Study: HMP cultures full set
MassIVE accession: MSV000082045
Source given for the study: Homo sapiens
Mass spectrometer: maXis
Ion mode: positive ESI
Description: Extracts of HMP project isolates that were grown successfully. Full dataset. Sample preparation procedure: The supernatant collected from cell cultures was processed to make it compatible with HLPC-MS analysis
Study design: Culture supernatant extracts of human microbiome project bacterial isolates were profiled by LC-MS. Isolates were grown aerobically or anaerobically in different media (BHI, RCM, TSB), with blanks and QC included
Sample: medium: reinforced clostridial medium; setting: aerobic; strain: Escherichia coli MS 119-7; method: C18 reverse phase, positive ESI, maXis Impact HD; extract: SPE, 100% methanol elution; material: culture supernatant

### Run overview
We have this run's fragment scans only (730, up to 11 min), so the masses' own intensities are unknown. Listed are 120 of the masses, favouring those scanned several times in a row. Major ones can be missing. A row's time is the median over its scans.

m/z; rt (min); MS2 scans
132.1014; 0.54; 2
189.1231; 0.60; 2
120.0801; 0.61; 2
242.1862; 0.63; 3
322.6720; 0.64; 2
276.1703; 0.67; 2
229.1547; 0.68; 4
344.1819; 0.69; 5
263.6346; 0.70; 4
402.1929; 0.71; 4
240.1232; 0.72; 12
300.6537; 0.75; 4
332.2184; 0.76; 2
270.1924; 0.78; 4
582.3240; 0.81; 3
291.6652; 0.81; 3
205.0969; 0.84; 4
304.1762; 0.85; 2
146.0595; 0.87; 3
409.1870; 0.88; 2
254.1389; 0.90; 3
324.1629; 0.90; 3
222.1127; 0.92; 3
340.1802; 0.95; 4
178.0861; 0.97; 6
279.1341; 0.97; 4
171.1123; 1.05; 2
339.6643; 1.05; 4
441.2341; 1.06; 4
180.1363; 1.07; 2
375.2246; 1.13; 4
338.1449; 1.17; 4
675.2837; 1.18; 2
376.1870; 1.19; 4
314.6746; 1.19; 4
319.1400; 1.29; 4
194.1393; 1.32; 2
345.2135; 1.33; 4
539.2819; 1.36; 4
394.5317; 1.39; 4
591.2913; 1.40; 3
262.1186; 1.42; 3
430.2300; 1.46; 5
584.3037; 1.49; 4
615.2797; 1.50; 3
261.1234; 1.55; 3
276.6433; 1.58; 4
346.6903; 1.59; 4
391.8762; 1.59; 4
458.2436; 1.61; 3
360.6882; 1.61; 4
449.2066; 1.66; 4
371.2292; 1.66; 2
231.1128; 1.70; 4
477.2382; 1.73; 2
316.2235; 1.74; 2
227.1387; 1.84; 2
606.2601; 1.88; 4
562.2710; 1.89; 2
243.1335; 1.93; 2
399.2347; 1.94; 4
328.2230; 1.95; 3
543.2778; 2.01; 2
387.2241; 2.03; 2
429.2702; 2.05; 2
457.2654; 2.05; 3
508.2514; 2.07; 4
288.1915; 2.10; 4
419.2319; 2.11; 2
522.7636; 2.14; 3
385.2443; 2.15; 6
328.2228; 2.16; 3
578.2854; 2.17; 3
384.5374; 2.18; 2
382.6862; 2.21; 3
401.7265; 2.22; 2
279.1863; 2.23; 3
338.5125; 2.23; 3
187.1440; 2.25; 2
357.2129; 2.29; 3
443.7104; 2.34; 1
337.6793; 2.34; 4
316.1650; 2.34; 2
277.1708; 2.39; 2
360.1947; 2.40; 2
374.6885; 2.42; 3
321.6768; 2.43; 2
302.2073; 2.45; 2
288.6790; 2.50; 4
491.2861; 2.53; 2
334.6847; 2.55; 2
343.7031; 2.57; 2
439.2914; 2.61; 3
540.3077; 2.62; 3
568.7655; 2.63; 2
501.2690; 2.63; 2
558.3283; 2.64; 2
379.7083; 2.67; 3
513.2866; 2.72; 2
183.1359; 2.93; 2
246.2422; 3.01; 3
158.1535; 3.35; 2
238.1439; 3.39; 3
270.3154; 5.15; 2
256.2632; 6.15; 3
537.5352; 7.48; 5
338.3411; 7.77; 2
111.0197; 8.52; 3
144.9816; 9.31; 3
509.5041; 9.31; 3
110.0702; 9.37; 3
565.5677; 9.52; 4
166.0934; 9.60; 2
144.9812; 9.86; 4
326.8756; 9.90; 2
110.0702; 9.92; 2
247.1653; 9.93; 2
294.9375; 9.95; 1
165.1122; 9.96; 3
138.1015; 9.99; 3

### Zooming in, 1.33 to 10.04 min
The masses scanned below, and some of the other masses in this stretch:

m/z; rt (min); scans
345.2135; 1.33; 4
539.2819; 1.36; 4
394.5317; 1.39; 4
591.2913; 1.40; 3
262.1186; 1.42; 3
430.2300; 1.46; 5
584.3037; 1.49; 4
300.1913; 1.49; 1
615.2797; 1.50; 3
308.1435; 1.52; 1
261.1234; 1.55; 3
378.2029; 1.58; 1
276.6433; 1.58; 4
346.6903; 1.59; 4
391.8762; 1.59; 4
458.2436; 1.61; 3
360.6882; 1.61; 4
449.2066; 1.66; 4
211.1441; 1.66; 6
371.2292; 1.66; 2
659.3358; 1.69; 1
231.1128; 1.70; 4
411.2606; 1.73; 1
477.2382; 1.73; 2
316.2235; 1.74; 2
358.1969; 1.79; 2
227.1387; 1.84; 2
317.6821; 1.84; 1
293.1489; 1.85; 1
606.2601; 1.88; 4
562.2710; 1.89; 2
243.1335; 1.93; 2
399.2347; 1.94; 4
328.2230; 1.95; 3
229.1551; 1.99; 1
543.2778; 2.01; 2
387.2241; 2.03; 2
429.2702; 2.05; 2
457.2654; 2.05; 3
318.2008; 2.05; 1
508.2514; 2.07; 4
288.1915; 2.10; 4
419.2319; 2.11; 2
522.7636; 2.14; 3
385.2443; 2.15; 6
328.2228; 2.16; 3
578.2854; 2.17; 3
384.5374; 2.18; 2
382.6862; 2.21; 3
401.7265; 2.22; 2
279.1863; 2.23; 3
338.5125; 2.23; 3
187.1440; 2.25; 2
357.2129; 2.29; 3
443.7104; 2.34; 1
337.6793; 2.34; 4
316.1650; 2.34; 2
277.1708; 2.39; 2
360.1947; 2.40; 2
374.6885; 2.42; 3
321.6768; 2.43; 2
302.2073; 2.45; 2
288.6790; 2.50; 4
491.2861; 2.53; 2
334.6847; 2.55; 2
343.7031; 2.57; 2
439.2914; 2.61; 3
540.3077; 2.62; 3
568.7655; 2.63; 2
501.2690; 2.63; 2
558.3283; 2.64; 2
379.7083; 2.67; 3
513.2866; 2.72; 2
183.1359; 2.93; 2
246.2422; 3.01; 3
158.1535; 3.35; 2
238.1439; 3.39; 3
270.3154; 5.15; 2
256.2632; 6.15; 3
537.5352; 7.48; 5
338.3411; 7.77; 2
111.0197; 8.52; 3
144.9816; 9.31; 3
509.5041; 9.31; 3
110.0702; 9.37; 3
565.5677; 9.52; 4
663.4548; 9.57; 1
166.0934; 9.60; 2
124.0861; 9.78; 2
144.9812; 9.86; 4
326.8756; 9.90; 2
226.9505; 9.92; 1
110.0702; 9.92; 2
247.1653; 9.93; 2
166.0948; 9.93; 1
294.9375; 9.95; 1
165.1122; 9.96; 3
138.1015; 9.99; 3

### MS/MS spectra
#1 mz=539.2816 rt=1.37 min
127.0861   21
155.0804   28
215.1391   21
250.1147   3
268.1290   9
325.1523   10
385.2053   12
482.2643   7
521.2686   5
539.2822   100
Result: C24H39N6O8+; most likely C24H38N6O8 as [M+H]+. No structure assigned.
Peak assignments: 539.2822 = precursor; 521.2686 = C24H37N6O7+ loss of H2O; 325.1523 = C16H23NO6+•; 268.1290 = C12H18N3O4+; 250.1147 = C7H16N5O5+; 215.1391 = C10H19N2O3+; 155.0804 = C7H11N2O2+; 127.0861 = C6H11N2O+
Structure candidates for C24H38N6O8 [M+H]+, most likely first: CC(C)C(NC(=O)C1CCCN1C(=O)CNC(=O)C1CC(O)CN1C(=O)C1CCCN1C(=O)CN)C(=O)O (in silico) 0.20; not listed 0.80

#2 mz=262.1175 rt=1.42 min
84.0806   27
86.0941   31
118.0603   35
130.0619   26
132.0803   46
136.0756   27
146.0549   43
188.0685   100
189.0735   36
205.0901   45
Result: Tentative composition C13H16N3O3+. Some main peaks are unassigned, so the spectrum may be mixed.

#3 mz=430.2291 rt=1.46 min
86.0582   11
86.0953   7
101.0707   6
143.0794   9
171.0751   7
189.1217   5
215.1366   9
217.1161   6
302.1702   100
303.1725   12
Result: C18H32N5O7+; most likely C18H31N5O7 as [M+H]+. No structure assigned. A better scan would help confirm this.
Peak assignments: 302.1702 = C13H24N3O5+; 171.0751 = C7H11N2O3+; 101.0707 = C4H9N2O+; 86.0953 = C5H12N+

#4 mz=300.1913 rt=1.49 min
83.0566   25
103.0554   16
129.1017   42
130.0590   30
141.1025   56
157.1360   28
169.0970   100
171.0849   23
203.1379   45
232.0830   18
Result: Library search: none. No formula scored well. By mass alone: 141.1025 C7H13N2O+.

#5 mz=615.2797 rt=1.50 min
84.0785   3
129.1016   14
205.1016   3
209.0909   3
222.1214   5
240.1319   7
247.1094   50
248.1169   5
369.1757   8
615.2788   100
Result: C26H43N6O9S+; most likely C26H42N6O9S as [M+H]+. No structure assigned. Class: Polypeptides.
Peak assignments: 615.2788 = precursor; 369.1757 = C16H25N4O6+; 209.0909 = C10H13N2O3+; 205.1016 = C16H13+; 129.1016 = C6H13N2O+
Structure candidates for C26H42N6O9S [M+H]+, most likely first: CSCCC(NC(=O)C1CCCN1C(=O)C(CCC(=O)O)NC(=O)C(CCCCN)NC(=O)C1CCC(=O)N1)C(=O)O (in silico) 0.23; not listed 0.77

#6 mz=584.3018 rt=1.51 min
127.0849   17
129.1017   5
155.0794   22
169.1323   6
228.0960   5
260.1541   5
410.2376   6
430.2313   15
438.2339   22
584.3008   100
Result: C25H42N7O9+; most likely C25H41N7O9 as [M+H]+. No structure assigned. Class: Polypeptides. A better scan would help confirm this.
Peak assignments: 584.3008 = precursor; 438.2339 = C20H32N5O6+; 260.1541 = C20H20+•; 169.1323 = C9H17N2O+; 155.0794 = C5H9N5O+•; 129.1017 = C6H13N2O+

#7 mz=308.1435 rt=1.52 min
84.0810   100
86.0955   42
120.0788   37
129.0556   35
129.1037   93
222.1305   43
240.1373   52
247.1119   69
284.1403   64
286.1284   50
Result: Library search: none. No formula scored well. By mass alone: 86.0955 C5H12N+, 84.0810 C5H10N+.

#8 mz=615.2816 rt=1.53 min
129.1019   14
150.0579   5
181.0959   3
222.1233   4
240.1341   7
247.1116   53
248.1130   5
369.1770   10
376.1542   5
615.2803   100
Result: C26H43N6O9S+; most likely C26H42N6O9S as [M+H]+. No structure assigned. Class: Polypeptides.
Peak assignments: 615.2803 = precursor; 240.1341 = C11H18N3O3+; 222.1233 = C11H16N3O2+; 181.0959 = C9H13N2O2+; 150.0579 = C5H12NO2S+; 129.1019 = C6H13N2O+
Structure candidates for C26H42N6O9S [M+H]+, most likely first: CSCCC(NC(=O)C1CCCN1C(=O)C(CCC(=O)O)NC(=O)C(CCCCN)NC(=O)C1CCC(=O)N1)C(=O)O (in silico) 0.23; not listed 0.77

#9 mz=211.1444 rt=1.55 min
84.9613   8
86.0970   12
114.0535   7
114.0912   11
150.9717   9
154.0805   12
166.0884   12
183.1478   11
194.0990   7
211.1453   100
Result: C11H19N2O2+; most likely C11H18N2O2 as [M+H]+. No structure assigned.

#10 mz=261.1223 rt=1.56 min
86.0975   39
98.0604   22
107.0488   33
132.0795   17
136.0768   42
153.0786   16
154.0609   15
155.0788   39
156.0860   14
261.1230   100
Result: Tentative composition C14H17N2O3+.

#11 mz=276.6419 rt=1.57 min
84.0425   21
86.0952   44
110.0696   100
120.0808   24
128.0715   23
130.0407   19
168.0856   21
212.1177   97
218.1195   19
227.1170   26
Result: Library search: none. No formula scored well.

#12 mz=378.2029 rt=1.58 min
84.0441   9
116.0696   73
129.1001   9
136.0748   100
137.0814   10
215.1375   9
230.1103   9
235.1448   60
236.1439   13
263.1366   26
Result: [M+H]+ of C19H27N3O5; a weak lead is Tyr-Val-Pro, CC(C)C(NC(=O)C(N)Cc1ccc(O)cc1)C(=O)N1CCCC1C(=O)O or something close to it. Class: Carboxylic acids and derivatives.
Peak assignments: 263.1366 = C14H19N2O3+; 236.1439 = C17H18N+; 235.1448 = C13H19N2O2+; 215.1375 = C10H19N2O3+; 137.0814 = C5H13O4+; 136.0748 = C8H10NO+; 116.0696 = C5H10NO2+; 84.0441 = C4H6NO+

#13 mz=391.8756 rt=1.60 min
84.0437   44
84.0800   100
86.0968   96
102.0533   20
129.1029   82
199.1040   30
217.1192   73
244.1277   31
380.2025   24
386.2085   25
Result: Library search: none. No formula scored well. By mass alone: 129.1029 C6H13N2O+, 86.0968 C5H12N+, 84.0800 C5H10N+, 84.0437 C4H6NO+.

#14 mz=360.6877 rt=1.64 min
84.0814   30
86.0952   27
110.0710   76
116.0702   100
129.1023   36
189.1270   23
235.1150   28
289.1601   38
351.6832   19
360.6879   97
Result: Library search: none. No formula scored well. By mass alone: 116.0702 C5H10NO2+, 86.0952 C5H12N+, 84.0814 C5H10N+.

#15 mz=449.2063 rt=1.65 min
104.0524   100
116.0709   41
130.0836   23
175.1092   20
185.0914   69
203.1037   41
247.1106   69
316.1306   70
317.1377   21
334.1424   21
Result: [M+H]+ of C18H32N4O7S; a weak lead is CSCCC(NC(=O)C(NC(=O)C(N)C(C)O)C(C)O)C(=O)N1CCCC1C(=O)O or something close to it. Class: Carboxylic acids and derivatives.
Peak assignments: 334.1424 = C13H24N3O5S+; 317.1377 = C10H25N2O7S+; 247.1106 = C10H19N2O3S+; 203.1037 = C11H13N3O+•; 185.0914 = C8H13N2O3+; 175.1092 = C10H13N3+•; 116.0709 = C5H10NO2+; 104.0524 = C4H10NS+

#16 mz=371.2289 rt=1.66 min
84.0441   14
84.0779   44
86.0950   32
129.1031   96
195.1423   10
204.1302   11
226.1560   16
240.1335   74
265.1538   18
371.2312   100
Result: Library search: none. No formula scored well. By mass alone: 86.0950 C5H12N+, 84.0441 C4H6NO+.

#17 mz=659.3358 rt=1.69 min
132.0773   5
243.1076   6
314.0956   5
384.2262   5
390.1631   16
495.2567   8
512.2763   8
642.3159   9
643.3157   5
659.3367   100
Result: C27H47N8O11+; most likely C27H46N8O11 as [M+H]+. No structure assigned. A better scan would help confirm this.
Peak assignments: 659.3367 = precursor; 643.3157 = C27H45N7O11+•; 512.2763 = C21H42N3O11+; 384.2262 = C22H30N3O3+; 132.0773 = C4H10N3O2+

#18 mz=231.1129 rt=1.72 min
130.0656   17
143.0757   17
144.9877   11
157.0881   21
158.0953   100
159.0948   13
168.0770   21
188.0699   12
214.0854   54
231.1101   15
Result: C13H15N2O2+; most likely C13H14N2O2 as [M+H]+. No structure assigned.
Peak assignments: 231.1101 = precursor; 214.0854 = C13H12NO2+ loss of NH3; 188.0699 = C11H10NO2+ loss of C2H5N; 158.0953 = C11H12N+ loss of C2H3NO2; 157.0881 = C11H11N+•; 130.0656 = C9H8N+
Structure candidates for C13H14N2O2 [M+H]+, most likely first: Tetrahydroharman-3-carboxylic acid, CC1NC(C(=O)O)Cc2c1[nH]c1ccccc21 0.13; not listed 0.87

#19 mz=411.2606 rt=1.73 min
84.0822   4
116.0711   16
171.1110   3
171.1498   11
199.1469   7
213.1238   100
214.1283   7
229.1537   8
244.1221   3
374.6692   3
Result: [M+H]+ of C20H34N4O5; probably CC(C)C(N)C(=O)NC(C(=O)N1CCCC1C(=O)N1CCCC1C(=O)O)C(C)C or a near isomer. Class: Polypeptides.
Peak assignments: 229.1537 = C11H21N2O3+; 213.1238 = C10H17N2O3+; 199.1469 = C15H19+; 171.1498 = C9H19N2O+; 116.0711 = C5H10NO2+

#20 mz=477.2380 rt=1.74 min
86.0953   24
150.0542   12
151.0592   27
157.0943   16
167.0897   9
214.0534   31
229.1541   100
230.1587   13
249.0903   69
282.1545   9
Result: C20H37N4O7S+; most likely C20H36N4O7S as [M+H]+. No structure assigned. Class: Polypeptides. A better scan would help confirm this.
Peak assignments: 282.1545 = C11H24NO7+; 229.1541 = C11H21N2O3+; 214.0534 = C9H12NO3S+; 151.0592 = C5H11O5+; 150.0542 = C8H8NO2+; 86.0953 = C5H12N+
Structure candidates for C20H36N4O7S [M+H]+, most likely first: CCC(C)C(NC(=O)C1CCCN1C(=O)C(CCS(C)=O)NC(=O)C(N)C(C)O)C(=O)O (in silico) 0.07; CC(C)CC(NC(=O)C1CCCN1C(=O)C(CCS(C)=O)NC(=O)C(N)C(C)O)C(=O)O (in silico) 0.03; not listed 0.90

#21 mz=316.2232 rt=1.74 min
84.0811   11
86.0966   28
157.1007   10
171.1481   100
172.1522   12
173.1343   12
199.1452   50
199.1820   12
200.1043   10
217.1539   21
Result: C15H30N3O4+; most likely C15H29N3O4 as [M+H]+. No structure assigned.
Peak assignments: 217.1539 = C10H21N2O3+ loss of C5H9NO; 171.1481 = C9H19N2O+; 157.1007 = C12H13+; 86.0966 = C5H12N+; 84.0811 = C5H10N+
Structure candidates for C15H29N3O4 [M+H]+, most likely first: CC(C)C(N)C(=O)NC(C(=O)NC(C(=O)O)C(C)C)C(C)C 0.29; CCC(C)C(NC(=O)C(C)(C)N)C(=O)NC(C(=O)O)C(C)C (in silico) 0.03; not listed 0.68

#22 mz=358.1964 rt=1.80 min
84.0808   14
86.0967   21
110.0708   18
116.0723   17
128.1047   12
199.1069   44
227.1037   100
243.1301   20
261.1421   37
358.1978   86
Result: Tentative composition C16H28N3O6+.
Peak assignments: 358.1978 = precursor; 261.1421 = C11H21N2O5+ loss of C5H7NO; 227.1037 = C10H15N2O4+; 199.1069 = C9H15N2O3+; 110.0708 = C5H8N3+; 86.0967 = C5H12N+; 84.0808 = C5H10N+
Structure candidates for C16H27N3O6 [M+H]+, most likely first: Pro-Glu-Ile, CCC(C)C(NC(=O)C(CCC(=O)O)NC(=O)C1CCCN1)C(=O)O 0.15; CCC(C)C(N)C(=O)ON1CCCC1C(=O)ON1CCCC1C(=O)O 0.05; not listed 0.80

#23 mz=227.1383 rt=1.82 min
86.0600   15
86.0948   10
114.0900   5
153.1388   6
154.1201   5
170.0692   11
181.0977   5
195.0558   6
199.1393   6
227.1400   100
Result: C11H19N2O3+; most likely C11H18N2O3 as [M+H]+. No structure assigned.

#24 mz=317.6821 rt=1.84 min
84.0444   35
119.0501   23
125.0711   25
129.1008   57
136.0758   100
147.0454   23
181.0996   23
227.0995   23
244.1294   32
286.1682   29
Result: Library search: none. No formula scored well. By mass alone: 84.0444 C4H6NO+.

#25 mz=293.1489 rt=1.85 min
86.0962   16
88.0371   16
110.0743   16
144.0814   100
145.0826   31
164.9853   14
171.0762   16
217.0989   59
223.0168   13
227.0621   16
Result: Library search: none. No formula scored well. By mass alone: 144.0814 C10H10N+, 86.0962 C5H12N+.

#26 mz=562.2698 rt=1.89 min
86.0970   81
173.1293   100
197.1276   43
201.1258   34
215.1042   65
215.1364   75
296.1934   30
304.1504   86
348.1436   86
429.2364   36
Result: C23H40N5O11+; most likely C23H39N5O11 as [M+H]+. No structure assigned. Class: Carboxylic acids and derivatives. A better scan would help confirm this.
Peak assignments: 304.1504 = C12H22N3O6+; 215.1042 = C12H13N3O+•; 201.1258 = C14H17O+; 197.1276 = C10H17N2O2+; 86.0970 = C5H12N+

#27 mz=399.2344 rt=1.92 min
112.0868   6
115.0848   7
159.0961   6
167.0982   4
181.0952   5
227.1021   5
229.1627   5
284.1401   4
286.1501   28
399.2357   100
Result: C17H31N6O5+; most likely C17H30N6O5 as [M+H]+. No structure assigned. A better scan would help confirm this.
Peak assignments: 399.2357 = precursor; 286.1501 = C11H20N5O4+; 284.1401 = C16H18N3O2+; 227.1021 = C10H15N2O4+; 112.0868 = C5H10N3+

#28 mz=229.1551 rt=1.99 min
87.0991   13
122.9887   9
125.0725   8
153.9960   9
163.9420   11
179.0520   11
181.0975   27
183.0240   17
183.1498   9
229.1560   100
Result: Tentative composition C11H21N2O3+. This ion alone may not settle the call.

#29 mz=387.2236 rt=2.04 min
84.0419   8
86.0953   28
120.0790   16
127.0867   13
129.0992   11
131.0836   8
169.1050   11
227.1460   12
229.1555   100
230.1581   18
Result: C17H31N4O6+; most likely C17H30N4O6 as [M+H]+. No structure assigned. A better scan would help confirm this.
Peak assignments: 229.1555 = C11H21N2O3+; 127.0867 = C6H11N2O+; 86.0953 = C5H12N+

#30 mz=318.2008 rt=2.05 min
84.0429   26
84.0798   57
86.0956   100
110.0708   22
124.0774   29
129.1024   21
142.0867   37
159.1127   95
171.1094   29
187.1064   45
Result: C14H28N3O5+; most likely C14H27N3O5 as [M+H]+. No structure assigned. A better scan would help confirm this.
Peak assignments: 187.1064 = C8H15N2O3+; 159.1127 = C7H15N2O2+; 142.0867 = C7H12NO2+; 129.1024 = C6H13N2O+; 110.0708 = C5H8N3+; 86.0956 = C5H12N+; 84.0798 = C5H10N+
Structure candidates for C14H27N3O5 [M+H]+, most likely first: Ser-Leu-Val, CC(C)CC(NC(=O)C(N)CO)C(=O)NC(C(=O)O)C(C)C 0.12; Ser-Val-Ile, CCC(C)C(NC(=O)C(NC(=O)C(N)CO)C(C)C)C(=O)O 0.09; Ser-Ile-Val, CCC(C)C(NC(=O)C(N)CO)C(=O)NC(C(=O)O)C(C)C 0.06; Leu-Ser-Val, CC(C)CC(N)C(=O)NC(CO)C(=O)NC(C(=O)O)C(C)C 0.03; Ser-Val-Leu, CC(C)CC(NC(=O)C(NC(=O)C(N)CO)C(C)C)C(=O)O 0.03; not listed 0.67

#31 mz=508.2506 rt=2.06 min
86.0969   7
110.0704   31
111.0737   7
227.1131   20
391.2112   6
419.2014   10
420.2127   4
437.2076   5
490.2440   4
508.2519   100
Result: C22H34N7O7+; most likely C22H33N7O7 as [M+H]+. No structure assigned. Class: Polypeptides.
Peak assignments: 508.2519 = precursor; 419.2014 = C19H27N6O5+ loss of C3H7NO2; 110.0704 = C5H8N3+; 86.0969 = C5H12N+
Structure candidates for C22H33N7O7 [M+H]+, most likely first: CC(C)CC(NC(=O)CNC(=O)C1CCC(=O)N1)C(=O)NC(Cc1cnc[nH]1)C(=O)NC(C)C(=O)O (in silico) 0.12; CCC(C)C(NC(=O)CNC(=O)C1CCC(=O)N1)C(=O)NC(Cc1cnc[nH]1)C(=O)NC(C)C(=O)O (in silico) 0.07; not listed 0.81

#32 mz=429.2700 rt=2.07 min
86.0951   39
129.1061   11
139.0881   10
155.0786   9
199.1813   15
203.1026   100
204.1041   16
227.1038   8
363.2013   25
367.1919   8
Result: Tentative composition C20H37N4O6+.
Peak assignments: 363.2013 = C18H27N4O4+; 203.1026 = C8H15N2O4+; 199.1813 = C11H23N2O+; 86.0951 = C5H12N+

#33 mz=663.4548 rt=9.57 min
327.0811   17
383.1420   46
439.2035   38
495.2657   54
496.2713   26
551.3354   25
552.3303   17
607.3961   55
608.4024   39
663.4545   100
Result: Tentative composition C42H64O4P+. Class: Organic phosphoric acids and derivatives.
Peak assignments: 663.4545 = precursor; 495.2657 = C30H40O4P+; 439.2035 = C26H32O4P+; 383.1420 = C22H24O4P+

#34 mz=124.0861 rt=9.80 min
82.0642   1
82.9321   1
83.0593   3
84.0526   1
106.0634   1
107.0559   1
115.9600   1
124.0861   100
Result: Ion formula C6H10N3+; adduct and structure open. A better scan would help confirm this.

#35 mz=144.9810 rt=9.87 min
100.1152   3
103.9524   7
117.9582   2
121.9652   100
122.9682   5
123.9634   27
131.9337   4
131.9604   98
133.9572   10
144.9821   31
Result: Reads as inorganic or metal-containing ion.

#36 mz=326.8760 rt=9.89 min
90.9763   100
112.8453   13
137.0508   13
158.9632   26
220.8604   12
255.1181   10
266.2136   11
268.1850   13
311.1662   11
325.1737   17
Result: Reads as salt cluster ion (C2H4O4Cl2F3Na3K+). A better scan would help confirm this.

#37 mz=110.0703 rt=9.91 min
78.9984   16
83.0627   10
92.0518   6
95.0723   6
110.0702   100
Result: Ion formula C5H8N3+; adduct and structure open. A better scan would help confirm this.

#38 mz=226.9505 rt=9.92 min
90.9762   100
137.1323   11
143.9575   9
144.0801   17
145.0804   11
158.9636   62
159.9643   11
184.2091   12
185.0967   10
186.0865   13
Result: Reads as salt cluster ion. A better scan would help confirm this.

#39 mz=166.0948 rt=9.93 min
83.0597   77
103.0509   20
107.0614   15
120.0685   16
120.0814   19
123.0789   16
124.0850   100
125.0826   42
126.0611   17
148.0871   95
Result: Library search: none. No formula scored well. Neutral losses: C2H2O to 124.0850. By mass alone: 83.0597 C4H7N2+.

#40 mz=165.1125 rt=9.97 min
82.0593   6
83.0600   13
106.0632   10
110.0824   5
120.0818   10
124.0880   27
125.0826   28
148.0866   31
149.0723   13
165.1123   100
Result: Ion formula C8H13N4+; adduct and structure open. A better scan would help confirm this.

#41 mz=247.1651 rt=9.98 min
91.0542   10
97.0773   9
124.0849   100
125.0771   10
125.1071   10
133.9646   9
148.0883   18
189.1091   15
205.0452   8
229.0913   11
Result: Ion formula C12H19N6+; adduct and structure open. A better scan would help confirm this. Some main peaks are unassigned, so the spectrum may be mixed.

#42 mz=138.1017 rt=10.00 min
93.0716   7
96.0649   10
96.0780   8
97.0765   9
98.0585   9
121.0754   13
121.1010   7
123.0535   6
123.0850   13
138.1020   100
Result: Ion formula C7H12N3+; adduct and structure open. A better scan would help confirm this.

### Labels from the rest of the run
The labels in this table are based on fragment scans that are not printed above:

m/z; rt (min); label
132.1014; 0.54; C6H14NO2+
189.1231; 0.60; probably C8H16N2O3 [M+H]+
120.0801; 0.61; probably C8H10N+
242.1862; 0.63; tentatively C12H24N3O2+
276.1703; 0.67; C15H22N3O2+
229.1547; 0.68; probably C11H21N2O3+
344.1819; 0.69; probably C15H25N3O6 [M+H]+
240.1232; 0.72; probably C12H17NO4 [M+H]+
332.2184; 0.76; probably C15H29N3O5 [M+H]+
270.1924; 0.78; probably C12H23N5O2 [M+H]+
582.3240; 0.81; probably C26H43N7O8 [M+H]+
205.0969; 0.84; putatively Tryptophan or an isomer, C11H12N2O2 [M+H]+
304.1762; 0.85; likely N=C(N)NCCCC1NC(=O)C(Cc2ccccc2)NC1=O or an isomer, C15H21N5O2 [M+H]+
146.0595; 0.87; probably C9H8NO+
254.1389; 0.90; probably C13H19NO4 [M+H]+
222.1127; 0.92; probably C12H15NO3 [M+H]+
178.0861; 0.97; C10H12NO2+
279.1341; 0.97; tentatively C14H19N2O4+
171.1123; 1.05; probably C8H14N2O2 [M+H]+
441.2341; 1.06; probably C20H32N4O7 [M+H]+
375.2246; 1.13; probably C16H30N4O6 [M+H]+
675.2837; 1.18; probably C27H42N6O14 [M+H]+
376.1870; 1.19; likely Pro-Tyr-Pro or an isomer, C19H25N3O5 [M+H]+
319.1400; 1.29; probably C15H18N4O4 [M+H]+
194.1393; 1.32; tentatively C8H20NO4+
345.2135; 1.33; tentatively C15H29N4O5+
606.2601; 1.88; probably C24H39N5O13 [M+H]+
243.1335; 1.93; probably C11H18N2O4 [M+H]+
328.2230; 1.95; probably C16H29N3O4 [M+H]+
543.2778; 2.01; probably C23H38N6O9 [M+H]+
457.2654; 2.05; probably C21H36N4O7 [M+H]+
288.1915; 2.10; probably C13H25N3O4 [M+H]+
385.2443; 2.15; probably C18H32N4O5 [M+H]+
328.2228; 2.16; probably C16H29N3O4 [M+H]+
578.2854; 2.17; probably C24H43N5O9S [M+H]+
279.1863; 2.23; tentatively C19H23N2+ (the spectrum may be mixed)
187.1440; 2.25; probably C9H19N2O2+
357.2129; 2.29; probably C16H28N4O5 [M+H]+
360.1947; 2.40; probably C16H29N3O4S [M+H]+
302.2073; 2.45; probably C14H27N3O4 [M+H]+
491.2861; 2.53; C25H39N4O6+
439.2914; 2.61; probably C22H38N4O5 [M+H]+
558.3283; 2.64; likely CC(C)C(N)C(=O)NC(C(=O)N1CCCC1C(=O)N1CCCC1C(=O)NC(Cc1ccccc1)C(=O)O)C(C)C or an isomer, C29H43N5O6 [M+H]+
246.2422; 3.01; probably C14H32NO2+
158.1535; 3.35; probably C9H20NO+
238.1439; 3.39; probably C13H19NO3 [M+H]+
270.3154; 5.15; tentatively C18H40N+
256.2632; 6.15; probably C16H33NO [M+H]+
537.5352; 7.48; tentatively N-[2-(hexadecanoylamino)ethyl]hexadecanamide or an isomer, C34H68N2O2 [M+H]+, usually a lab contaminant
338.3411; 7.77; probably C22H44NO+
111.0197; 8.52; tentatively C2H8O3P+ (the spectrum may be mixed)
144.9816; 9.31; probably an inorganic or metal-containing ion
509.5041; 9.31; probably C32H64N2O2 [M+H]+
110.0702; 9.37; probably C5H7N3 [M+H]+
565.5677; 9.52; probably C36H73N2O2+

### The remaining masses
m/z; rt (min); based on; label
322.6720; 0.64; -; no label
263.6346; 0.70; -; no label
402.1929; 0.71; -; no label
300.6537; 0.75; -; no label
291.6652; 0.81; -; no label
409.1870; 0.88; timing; probably [2M+H]+ of the molecule that gives 205.0969 (putatively Tryptophan or an isomer)
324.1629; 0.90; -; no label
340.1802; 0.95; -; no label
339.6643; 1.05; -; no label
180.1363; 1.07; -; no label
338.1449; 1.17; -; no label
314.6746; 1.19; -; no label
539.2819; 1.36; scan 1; probably C24H38N6O8 [M+H]+
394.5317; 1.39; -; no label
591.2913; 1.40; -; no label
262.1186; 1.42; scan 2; tentatively C13H16N3O3+ (the spectrum may be mixed)
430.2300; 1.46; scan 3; probably C18H31N5O7 [M+H]+
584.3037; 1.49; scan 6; probably C25H41N7O9 [M+H]+
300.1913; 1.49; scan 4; no label
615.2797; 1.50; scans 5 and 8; probably C26H42N6O9S [M+H]+
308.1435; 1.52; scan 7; no label
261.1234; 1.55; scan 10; tentatively C14H17N2O3+
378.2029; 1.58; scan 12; tentatively Tyr-Val-Pro or an isomer, C19H27N3O5 [M+H]+
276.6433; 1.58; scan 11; no label
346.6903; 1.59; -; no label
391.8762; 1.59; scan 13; no label
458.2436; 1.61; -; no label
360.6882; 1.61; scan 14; no label
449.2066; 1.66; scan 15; tentatively CSCCC(NC(=O)C(NC(=O)C(N)C(C)O)C(C)O)C(=O)N1CCCC1C(=O)O or an isomer, C18H32N4O7S [M+H]+
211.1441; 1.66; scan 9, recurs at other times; probably C11H18N2O2 [M+H]+ (perhaps background, or a peak's tail)
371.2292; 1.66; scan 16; no label
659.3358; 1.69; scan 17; probably C27H46N8O11 [M+H]+
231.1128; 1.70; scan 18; probably C13H14N2O2 [M+H]+
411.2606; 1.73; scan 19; likely CC(C)C(N)C(=O)NC(C(=O)N1CCCC1C(=O)N1CCCC1C(=O)O)C(C)C or an isomer, C20H34N4O5 [M+H]+
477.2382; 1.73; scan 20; probably C20H36N4O7S [M+H]+
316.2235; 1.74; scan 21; probably C15H29N3O4 [M+H]+
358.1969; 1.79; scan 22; tentatively C16H28N3O6+
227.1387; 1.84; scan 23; probably C11H18N2O3 [M+H]+
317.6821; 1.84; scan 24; no label
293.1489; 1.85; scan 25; no label
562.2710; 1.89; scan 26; probably C23H39N5O11 [M+H]+
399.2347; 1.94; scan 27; probably C17H30N6O5 [M+H]+
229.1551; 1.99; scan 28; tentatively C11H21N2O3+
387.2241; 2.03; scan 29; probably C17H30N4O6 [M+H]+
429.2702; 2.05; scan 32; tentatively C20H37N4O6+
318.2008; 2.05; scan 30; probably C14H27N3O5 [M+H]+
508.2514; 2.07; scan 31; probably C22H33N7O7 [M+H]+
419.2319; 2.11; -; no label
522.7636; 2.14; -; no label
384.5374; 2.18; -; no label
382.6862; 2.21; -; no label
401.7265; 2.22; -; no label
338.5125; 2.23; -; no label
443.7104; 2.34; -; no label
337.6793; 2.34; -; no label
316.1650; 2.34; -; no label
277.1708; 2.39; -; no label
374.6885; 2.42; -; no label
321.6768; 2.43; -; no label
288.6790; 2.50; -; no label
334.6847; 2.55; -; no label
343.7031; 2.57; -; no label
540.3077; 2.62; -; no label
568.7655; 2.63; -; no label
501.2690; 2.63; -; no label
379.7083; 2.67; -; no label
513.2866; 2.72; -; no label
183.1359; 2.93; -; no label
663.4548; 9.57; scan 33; tentatively C42H64O4P+
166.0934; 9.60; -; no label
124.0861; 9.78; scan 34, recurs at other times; probably C6H10N3+ (perhaps background, or a peak's tail)
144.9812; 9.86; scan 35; probably an inorganic or metal-containing ion
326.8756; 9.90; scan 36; probably a salt cluster ion
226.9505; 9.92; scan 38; probably a salt cluster ion
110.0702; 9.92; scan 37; probably C5H8N3+
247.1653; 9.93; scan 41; probably C12H19N6+ (the spectrum may be mixed)
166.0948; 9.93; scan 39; no label
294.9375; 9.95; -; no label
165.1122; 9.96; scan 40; probably C8H13N4+
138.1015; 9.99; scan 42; probably C7H12N3+

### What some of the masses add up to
- At 0.84 min, 2 masses probably come from one molecule, putatively Tryptophan or an isomer (C11H12N2O2): 205.0969 [M+H]+ and 409.1870 [2M+H]+.